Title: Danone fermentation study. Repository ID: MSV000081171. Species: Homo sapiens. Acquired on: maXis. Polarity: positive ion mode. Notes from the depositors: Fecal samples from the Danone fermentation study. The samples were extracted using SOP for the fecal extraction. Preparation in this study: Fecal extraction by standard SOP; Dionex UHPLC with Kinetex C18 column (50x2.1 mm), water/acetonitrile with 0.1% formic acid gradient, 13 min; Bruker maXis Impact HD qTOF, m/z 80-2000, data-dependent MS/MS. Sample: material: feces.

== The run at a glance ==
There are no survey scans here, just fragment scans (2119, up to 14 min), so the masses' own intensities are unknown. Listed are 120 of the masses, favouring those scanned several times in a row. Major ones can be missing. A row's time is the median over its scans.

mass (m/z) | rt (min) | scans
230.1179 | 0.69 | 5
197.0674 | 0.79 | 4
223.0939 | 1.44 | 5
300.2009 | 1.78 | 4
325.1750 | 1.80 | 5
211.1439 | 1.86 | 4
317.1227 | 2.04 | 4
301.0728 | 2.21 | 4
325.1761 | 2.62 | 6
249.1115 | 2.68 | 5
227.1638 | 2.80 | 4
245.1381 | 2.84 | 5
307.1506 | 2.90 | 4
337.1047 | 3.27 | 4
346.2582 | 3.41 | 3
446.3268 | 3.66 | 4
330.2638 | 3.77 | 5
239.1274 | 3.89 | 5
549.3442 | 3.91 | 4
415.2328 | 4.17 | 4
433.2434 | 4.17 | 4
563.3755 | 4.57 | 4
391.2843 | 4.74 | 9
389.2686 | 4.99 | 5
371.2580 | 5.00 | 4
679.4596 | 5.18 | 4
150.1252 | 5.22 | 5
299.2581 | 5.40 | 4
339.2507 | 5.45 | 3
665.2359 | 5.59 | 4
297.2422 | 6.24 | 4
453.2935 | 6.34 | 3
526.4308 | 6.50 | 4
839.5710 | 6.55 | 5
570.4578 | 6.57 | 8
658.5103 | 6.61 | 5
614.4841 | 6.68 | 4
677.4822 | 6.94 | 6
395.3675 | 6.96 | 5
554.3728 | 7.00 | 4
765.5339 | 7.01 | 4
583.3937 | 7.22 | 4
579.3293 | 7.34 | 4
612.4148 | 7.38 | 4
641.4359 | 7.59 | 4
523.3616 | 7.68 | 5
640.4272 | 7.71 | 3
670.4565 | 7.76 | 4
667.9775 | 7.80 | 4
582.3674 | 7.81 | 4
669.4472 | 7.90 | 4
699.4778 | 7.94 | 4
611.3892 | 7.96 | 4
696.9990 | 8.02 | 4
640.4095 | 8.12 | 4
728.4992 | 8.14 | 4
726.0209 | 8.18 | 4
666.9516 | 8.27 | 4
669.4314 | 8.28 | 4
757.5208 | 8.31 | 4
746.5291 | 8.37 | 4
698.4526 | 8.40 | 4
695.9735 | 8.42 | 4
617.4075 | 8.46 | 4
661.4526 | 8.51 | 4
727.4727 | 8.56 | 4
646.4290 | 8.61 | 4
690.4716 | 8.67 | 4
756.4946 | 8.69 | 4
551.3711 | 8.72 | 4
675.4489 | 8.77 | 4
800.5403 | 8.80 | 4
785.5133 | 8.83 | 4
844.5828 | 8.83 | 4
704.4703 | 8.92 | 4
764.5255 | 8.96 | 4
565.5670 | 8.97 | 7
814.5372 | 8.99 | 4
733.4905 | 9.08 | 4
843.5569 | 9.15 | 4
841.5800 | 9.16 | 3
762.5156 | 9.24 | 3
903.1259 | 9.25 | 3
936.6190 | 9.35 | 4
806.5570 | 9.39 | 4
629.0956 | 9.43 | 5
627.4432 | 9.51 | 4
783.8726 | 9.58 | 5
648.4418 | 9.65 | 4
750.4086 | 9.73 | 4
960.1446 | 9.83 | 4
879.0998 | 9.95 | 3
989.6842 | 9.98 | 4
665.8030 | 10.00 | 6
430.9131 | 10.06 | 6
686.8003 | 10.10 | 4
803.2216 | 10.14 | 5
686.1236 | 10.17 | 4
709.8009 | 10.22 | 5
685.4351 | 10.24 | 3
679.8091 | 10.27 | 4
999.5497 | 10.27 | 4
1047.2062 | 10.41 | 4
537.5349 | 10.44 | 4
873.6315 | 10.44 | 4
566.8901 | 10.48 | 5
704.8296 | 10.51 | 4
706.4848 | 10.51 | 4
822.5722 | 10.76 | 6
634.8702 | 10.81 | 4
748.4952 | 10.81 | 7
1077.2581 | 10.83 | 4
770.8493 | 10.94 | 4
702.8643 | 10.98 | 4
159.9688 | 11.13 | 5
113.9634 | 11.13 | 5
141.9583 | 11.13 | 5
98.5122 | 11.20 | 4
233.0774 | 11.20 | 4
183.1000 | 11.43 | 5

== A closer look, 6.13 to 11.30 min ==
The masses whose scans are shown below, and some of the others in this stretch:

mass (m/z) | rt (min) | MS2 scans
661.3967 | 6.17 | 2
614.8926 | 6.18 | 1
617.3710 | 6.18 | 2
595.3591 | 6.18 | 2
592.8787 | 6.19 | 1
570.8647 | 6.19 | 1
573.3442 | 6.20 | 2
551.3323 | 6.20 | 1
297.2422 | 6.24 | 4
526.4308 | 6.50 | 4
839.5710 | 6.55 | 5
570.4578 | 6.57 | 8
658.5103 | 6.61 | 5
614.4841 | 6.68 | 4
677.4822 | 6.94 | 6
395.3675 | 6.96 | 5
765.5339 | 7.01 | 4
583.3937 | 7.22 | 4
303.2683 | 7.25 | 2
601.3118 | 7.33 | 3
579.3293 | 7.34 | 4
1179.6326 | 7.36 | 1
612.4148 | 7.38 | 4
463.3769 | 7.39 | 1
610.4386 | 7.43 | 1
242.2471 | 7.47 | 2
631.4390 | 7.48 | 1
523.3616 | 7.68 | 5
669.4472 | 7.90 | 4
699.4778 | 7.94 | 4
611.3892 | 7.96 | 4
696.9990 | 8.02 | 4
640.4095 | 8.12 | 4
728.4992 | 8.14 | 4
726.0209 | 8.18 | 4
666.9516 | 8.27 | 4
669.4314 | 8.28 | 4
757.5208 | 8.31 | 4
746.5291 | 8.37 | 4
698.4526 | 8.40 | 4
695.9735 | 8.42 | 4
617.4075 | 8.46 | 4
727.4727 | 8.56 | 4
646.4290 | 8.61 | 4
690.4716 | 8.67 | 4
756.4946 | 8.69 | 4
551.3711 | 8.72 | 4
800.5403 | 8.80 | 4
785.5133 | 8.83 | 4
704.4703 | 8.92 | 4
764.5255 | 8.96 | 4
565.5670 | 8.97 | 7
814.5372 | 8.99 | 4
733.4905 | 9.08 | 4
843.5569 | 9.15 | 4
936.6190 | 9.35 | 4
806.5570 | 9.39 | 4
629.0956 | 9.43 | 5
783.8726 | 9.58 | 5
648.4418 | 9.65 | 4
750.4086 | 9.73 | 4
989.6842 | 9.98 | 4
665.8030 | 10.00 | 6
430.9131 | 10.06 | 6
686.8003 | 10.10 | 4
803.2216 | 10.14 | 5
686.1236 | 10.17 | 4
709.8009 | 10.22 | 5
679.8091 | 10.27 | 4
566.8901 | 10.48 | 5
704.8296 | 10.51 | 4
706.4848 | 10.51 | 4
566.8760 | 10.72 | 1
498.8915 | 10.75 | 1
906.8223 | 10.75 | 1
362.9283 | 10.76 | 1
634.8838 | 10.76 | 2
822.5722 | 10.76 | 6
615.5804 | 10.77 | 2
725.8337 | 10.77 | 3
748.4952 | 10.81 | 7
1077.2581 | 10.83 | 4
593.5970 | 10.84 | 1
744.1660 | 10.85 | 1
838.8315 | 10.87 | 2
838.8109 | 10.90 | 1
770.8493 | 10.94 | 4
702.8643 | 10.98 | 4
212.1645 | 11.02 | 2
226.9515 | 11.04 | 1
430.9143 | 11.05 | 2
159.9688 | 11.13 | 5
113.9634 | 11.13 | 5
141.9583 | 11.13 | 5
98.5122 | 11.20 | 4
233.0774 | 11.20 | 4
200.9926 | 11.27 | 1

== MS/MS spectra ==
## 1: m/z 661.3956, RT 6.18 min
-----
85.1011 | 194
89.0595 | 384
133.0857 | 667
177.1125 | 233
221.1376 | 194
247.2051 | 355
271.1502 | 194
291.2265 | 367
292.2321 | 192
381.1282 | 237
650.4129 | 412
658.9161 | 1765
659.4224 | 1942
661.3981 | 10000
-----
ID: Fragments with one fitting formula: 133.0857 C6H13O3+, 89.0595 C4H9O2+, 85.1011 C6H13+. Often a marker: 133.0857 (polyethylene glycol unit), 89.0595 (polyethylene glycol unit); isomers are possible. No confident formula. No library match.

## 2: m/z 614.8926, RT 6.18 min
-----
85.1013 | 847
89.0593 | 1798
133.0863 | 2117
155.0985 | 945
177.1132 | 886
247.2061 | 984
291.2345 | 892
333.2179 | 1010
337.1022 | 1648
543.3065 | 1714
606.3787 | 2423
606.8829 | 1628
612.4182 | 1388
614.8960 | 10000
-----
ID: Fragments with one fitting formula: 133.0863 C6H13O3+, 89.0593 C4H9O2+, 85.1013 C6H13+. Often a marker: 133.0863 (polyethylene glycol unit), 89.0593 (polyethylene glycol unit); isomers are possible. No confident formula. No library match.

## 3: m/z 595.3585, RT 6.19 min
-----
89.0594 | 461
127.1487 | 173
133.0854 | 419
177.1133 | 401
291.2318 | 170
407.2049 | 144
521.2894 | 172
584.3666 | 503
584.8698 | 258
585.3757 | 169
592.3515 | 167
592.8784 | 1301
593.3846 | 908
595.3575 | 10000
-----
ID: Fragments with one fitting formula: 89.0594 C4H9O2+. Often a marker: 89.0594 (polyethylene glycol unit); isomers are possible. No confident formula. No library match.

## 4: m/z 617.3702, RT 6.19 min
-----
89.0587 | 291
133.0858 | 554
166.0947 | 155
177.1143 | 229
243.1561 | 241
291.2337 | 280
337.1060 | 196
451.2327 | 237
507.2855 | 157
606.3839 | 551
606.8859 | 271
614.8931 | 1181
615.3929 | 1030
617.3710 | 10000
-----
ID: Fragments with one fitting formula: 133.0858 C6H13O3+. Often a marker: 133.0858 (polyethylene glycol unit); isomers are possible. No confident formula. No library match.

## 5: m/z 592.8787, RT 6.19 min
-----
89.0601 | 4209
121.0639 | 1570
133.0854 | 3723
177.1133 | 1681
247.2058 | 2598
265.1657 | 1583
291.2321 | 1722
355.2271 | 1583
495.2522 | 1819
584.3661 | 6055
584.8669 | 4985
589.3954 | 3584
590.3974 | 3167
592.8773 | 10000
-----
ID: Fragments with one fitting formula: 133.0854 C6H13O3+, 89.0601 C4H9O2+. Often a marker: 133.0854 (polyethylene glycol unit), 89.0601 (polyethylene glycol unit); isomers are possible. No confident formula. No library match.

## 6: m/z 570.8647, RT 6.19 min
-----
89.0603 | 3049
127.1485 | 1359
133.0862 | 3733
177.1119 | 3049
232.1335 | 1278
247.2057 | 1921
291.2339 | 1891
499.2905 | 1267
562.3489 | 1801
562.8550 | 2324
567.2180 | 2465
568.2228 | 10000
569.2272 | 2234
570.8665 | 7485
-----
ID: Fragments with one fitting formula: 133.0862 C6H13O3+, 127.1485 C9H19+. Often a marker: 133.0862 (polyethylene glycol unit); isomers are possible. No confident formula. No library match.

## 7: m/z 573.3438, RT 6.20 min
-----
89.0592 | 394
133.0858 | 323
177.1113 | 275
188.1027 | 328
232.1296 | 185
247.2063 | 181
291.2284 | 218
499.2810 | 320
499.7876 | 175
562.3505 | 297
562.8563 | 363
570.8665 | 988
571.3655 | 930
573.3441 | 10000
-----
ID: Fragments with one fitting formula: 133.0858 C6H13O3+, 89.0592 C4H9O2+. Often a marker: 133.0858 (polyethylene glycol unit), 89.0592 (polyethylene glycol unit); isomers are possible. No confident formula. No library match.

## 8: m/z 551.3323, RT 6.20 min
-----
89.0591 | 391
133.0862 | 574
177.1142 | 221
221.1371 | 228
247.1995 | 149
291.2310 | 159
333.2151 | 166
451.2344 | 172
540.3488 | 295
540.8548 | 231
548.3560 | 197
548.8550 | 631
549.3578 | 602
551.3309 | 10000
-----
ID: Fragments with one fitting formula: 133.0862 C6H13O3+, 89.0591 C4H9O2+. Often a marker: 133.0862 (polyethylene glycol unit), 89.0591 (polyethylene glycol unit); isomers are possible. No confident formula. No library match.

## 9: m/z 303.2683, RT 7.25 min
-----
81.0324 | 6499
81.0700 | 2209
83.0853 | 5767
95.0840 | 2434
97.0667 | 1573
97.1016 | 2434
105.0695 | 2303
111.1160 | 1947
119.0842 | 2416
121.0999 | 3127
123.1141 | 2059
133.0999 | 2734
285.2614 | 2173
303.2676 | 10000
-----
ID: Composition C21H35O+; not identified further.

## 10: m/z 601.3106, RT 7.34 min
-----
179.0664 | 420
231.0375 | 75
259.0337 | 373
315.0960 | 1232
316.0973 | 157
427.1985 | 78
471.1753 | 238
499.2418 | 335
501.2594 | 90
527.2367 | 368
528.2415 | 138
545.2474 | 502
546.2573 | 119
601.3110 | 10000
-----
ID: C28H51NaO10P+; most likely C28H51O10P as [M+Na]+. No structure assigned.
Peak formulas, by exact mass: 259.0337 C8H13NaO6P+; 315.0960 C12H21NaO6P+; 471.1753 C20H33NaO9P+; 499.2418 C23H41NaO8P+; 527.2367 C24H41NaO9P+ (C4H10O lost); 545.2474 C24H43NaO10P+ (C4H8 lost); 601.3110 C28H51NaO10P+ (precursor)

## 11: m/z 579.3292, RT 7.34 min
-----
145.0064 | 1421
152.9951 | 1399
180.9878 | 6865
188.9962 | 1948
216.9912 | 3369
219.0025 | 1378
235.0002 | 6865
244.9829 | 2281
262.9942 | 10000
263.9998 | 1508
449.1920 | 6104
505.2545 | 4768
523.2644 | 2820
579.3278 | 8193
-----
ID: Comes out with scan 10, and together they fit one molecule, C28H51O10P, as [M+Na]+ there and [M+H]+ here. That would make the ion C28H52O10P+.
Peak formulas, by exact mass: 152.9951 C3H6O5P+; 235.0002 C7H8O7P+; 262.9942 C8H8O8P+; 449.1920 C20H34O9P+; 505.2545 C24H42O9P+ (C4H10O lost); 523.2644 C24H44O10P+ (C4H8 lost); 579.3278 C28H52O10P+ (precursor)

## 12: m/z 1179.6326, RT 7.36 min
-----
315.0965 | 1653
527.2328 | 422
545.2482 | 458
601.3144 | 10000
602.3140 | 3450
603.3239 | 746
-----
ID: Appears at about the same time as scan 10, and the two masses fit one molecule, C28H51O10P, as [M+Na]+ there and [2M+Na]+ here. So this ion is probably C56H102NaO20P2+.

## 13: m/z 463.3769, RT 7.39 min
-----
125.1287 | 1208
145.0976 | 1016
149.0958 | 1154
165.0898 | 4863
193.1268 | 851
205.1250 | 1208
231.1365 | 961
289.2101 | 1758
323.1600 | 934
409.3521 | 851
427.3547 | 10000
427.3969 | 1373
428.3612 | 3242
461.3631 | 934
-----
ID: Tentative composition C29H51O4+.
Peak formulas, by exact mass: 149.0958 C10H13O+; 165.0898 C10H13O2+; 427.3547 C29H47O2+ (2 H2O lost)

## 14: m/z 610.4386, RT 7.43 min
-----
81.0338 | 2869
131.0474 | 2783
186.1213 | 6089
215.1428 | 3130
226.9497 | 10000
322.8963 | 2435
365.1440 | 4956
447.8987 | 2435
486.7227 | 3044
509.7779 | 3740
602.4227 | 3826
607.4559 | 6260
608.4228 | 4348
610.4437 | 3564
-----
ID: Fragments with one fitting formula: 81.0338 C5H5O+. No confident formula. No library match.

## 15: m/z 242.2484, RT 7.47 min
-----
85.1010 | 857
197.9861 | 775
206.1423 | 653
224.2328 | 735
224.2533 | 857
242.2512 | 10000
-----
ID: Tentative composition C15H32NO+. This scan alone may not settle the call.

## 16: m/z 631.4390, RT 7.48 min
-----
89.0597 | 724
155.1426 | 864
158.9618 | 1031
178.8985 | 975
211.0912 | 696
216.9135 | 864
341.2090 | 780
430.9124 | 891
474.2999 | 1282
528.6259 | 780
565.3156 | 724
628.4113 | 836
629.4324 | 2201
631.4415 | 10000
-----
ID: Fragments with one fitting formula: 155.1426 C10H19O+, 89.0597 C4H9O2+. Often a marker: 89.0597 (polyethylene glycol unit); isomers are possible. No confident formula. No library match.

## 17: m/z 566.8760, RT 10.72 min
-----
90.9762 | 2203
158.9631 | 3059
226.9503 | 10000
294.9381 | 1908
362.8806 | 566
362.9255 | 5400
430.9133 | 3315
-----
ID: Likely inorganic or metal-containing ion.

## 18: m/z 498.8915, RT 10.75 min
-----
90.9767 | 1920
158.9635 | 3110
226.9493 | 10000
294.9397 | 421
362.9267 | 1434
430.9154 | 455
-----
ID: Likely inorganic or metal-containing ion.

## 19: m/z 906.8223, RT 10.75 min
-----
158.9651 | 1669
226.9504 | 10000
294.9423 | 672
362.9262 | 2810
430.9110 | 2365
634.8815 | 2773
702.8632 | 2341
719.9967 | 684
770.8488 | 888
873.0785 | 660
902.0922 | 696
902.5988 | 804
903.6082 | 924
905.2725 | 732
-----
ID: Likely salt cluster ion. This scan alone may not settle the call.

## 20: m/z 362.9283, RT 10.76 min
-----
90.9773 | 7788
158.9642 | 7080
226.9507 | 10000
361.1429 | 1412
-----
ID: Likely salt cluster ion.

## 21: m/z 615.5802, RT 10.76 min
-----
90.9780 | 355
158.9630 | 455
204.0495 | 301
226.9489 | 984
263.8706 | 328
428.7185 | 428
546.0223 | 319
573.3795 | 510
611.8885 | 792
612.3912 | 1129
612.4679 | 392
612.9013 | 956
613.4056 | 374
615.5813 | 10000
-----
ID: Tentative composition C38H76N2NaO2+. This ion alone may not settle the call.

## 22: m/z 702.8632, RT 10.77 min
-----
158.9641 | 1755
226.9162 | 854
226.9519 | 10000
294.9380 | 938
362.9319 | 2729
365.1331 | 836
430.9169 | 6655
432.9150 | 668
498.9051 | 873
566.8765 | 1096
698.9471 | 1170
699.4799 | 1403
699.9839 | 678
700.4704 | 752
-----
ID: Likely salt cluster ion. This scan alone may not settle the call.

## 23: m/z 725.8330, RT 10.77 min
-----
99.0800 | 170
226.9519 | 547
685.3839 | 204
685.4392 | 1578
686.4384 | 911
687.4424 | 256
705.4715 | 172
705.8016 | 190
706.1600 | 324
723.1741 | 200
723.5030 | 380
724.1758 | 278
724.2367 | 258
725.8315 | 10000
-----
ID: Fragments with one fitting formula: 99.0800 C6H11O+. No confident formula. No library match.

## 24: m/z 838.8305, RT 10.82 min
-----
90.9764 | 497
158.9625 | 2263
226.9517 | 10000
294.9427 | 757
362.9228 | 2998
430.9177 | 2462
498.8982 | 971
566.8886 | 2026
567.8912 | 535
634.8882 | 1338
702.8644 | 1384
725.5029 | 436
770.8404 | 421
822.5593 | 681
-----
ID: Probably not a sample metabolite as such: salt cluster ion, C9H8O17F12P2Na7+. This scan alone may not settle the call.

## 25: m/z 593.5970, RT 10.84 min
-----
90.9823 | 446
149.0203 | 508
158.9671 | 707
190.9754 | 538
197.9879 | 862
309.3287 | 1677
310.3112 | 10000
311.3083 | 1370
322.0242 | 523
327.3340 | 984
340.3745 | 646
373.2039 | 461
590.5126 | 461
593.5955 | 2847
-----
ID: C38H77N2O2+; most likely C38H76N2O2 as [M+H]+. No structure assigned. Likely class: Fatty Acyls.
Ranked candidates for C38H76N2O2 [M+H]+: CCCCCCCCCCCCCCCCCC(=O)NCCNC(=O)CCCCCCCCCCCCCCCCC 0.43; CC(C)CCCCCCCCCCCCCCC(=O)NCCNC(=O)CCCCCCCCCCCCCCC(C)C 0.11; other 0.46
Peak formulas, by exact mass: 310.3112 C20H40NO+; 593.5955 C38H77N2O2+ (precursor)

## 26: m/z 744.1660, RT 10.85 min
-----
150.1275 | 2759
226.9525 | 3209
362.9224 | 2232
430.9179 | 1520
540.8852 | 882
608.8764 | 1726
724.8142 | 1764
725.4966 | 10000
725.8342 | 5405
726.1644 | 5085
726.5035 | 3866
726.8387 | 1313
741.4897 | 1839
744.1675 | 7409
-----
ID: Fragments with one fitting formula: 150.1275 C10H16N+. No confident formula. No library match.

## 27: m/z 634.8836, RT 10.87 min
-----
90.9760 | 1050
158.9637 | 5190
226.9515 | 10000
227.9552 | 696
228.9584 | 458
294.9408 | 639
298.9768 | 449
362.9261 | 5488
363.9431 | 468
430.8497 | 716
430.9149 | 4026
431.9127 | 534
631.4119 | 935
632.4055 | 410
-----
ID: Likely inorganic or metal-containing ion.

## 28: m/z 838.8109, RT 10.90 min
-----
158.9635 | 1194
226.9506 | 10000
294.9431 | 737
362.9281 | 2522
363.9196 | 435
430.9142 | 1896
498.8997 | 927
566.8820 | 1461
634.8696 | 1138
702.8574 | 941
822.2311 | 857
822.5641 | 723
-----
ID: Probably not a sample metabolite as such: salt cluster ion, C9H11N2O25Na11K+.

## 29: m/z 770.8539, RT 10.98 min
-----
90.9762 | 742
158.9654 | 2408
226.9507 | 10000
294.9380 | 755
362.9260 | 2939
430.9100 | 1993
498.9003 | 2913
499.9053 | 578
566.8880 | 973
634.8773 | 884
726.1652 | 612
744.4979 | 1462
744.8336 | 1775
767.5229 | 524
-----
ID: Likely salt cluster ion.

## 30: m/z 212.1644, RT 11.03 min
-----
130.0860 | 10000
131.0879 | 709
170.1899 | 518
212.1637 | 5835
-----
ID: C12H22NO2+; most likely C12H21NO2 as [M+H]+. No structure assigned. This scan alone may not settle the call.
Peak formulas, by exact mass: 130.0860 C6H12NO2+ (C6H10 lost); 212.1637 C12H22NO2+ (precursor)

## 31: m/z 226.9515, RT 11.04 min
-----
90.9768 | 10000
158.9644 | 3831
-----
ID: Likely salt cluster ion.

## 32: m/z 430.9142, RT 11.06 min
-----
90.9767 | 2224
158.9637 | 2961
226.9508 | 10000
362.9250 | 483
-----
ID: Likely salt cluster ion.

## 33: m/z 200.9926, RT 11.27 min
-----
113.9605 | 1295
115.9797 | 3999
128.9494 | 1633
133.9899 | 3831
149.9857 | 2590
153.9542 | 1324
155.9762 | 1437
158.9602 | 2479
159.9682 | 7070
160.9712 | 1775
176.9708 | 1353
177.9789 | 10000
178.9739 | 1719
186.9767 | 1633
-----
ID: Likely inorganic or metal-containing ion.

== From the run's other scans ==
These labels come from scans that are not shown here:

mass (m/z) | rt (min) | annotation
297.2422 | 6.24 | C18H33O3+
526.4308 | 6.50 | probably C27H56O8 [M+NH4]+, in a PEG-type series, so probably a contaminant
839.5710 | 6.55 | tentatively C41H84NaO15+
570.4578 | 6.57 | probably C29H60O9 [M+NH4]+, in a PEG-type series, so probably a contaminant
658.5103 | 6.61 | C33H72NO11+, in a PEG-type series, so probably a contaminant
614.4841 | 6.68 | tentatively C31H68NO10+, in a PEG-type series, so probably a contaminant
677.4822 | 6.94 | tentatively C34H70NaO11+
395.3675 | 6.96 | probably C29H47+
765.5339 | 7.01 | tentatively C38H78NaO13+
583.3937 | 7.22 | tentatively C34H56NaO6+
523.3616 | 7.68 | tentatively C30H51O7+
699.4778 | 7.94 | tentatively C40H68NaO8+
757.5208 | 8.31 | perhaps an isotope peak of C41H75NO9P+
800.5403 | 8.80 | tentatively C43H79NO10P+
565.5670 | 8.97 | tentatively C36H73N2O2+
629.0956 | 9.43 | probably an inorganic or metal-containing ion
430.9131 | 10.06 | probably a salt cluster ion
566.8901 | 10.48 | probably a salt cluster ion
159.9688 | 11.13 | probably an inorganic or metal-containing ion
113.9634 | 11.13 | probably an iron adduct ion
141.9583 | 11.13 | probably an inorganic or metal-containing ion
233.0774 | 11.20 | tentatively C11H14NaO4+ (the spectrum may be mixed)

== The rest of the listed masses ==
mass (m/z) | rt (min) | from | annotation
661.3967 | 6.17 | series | likely an ethoxylated polymer, in a series with steps of C2H4O
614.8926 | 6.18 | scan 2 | no label
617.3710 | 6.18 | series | likely an ethoxylated polymer, in a series with steps of C2H4O
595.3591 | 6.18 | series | likely an ethoxylated polymer, in a series with steps of C2H4O
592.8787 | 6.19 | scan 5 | no label
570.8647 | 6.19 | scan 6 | no label
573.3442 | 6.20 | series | likely an ethoxylated polymer, in a series with steps of C2H4O
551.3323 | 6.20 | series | likely an ethoxylated polymer, in a series with steps of C2H4O
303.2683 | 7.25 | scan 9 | probably C21H35O+
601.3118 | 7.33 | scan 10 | probably C28H51O10P [M+Na]+
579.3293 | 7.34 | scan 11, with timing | probably [M+H]+ of the molecule that gives 601.3118 (C28H51O10P)
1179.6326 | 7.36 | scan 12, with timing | probably [2M+Na]+ of the molecule that gives 601.3118 (C28H51O10P)
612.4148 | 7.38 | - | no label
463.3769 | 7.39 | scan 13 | tentatively C29H51O4+
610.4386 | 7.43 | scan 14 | no label
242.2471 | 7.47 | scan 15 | tentatively C15H32NO+
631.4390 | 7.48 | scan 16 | no label
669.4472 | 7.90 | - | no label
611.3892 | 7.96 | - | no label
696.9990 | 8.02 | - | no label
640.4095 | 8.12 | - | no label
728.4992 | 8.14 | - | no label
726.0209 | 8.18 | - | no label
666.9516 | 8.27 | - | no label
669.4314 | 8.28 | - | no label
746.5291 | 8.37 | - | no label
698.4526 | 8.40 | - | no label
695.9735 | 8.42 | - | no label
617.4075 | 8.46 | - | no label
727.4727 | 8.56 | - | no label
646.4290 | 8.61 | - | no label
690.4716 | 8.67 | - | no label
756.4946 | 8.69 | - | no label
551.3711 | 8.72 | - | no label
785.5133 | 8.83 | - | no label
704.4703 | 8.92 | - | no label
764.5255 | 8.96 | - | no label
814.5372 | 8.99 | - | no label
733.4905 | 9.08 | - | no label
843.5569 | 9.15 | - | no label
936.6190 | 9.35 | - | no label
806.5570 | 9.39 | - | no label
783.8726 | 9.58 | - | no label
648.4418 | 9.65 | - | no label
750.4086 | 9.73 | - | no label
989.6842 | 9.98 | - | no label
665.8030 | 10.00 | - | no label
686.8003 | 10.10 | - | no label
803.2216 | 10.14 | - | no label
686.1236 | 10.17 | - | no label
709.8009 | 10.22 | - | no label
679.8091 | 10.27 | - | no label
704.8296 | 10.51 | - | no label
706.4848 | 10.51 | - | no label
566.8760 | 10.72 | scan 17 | probably an inorganic or metal-containing ion
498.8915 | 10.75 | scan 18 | probably an inorganic or metal-containing ion
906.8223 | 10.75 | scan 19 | probably a salt cluster ion
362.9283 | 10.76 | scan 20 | probably a salt cluster ion
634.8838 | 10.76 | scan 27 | probably an inorganic or metal-containing ion
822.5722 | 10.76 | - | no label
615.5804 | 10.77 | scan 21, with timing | probably [M+Na]+ of the molecule that gives 593.5970 (C38H76N2O2)
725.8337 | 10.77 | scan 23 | no label
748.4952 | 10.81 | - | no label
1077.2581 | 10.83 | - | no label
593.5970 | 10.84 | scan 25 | probably C38H76N2O2 [M+H]+
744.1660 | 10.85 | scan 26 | no label
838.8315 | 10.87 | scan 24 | probably a salt cluster ion
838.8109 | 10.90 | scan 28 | probably a salt cluster ion
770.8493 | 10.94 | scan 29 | probably a salt cluster ion
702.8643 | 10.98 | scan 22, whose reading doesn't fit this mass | no label
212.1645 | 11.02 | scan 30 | probably C12H21NO2 [M+H]+
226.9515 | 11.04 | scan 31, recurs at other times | probably a salt cluster ion (perhaps background, or a peak's tail)
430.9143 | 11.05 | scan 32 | probably a salt cluster ion
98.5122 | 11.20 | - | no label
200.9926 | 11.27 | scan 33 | probably an inorganic or metal-containing ion

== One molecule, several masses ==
- At 7.33 min, 3 masses probably come from one molecule, C28H51O10P: 601.3118 [M+Na]+, 579.3293 [M+H]+ and 1179.6326 [2M+Na]+.
- At 10.84 min, 2 masses probably come from one molecule, C38H76N2O2: 593.5970 [M+H]+ and 615.5804 [M+Na]+.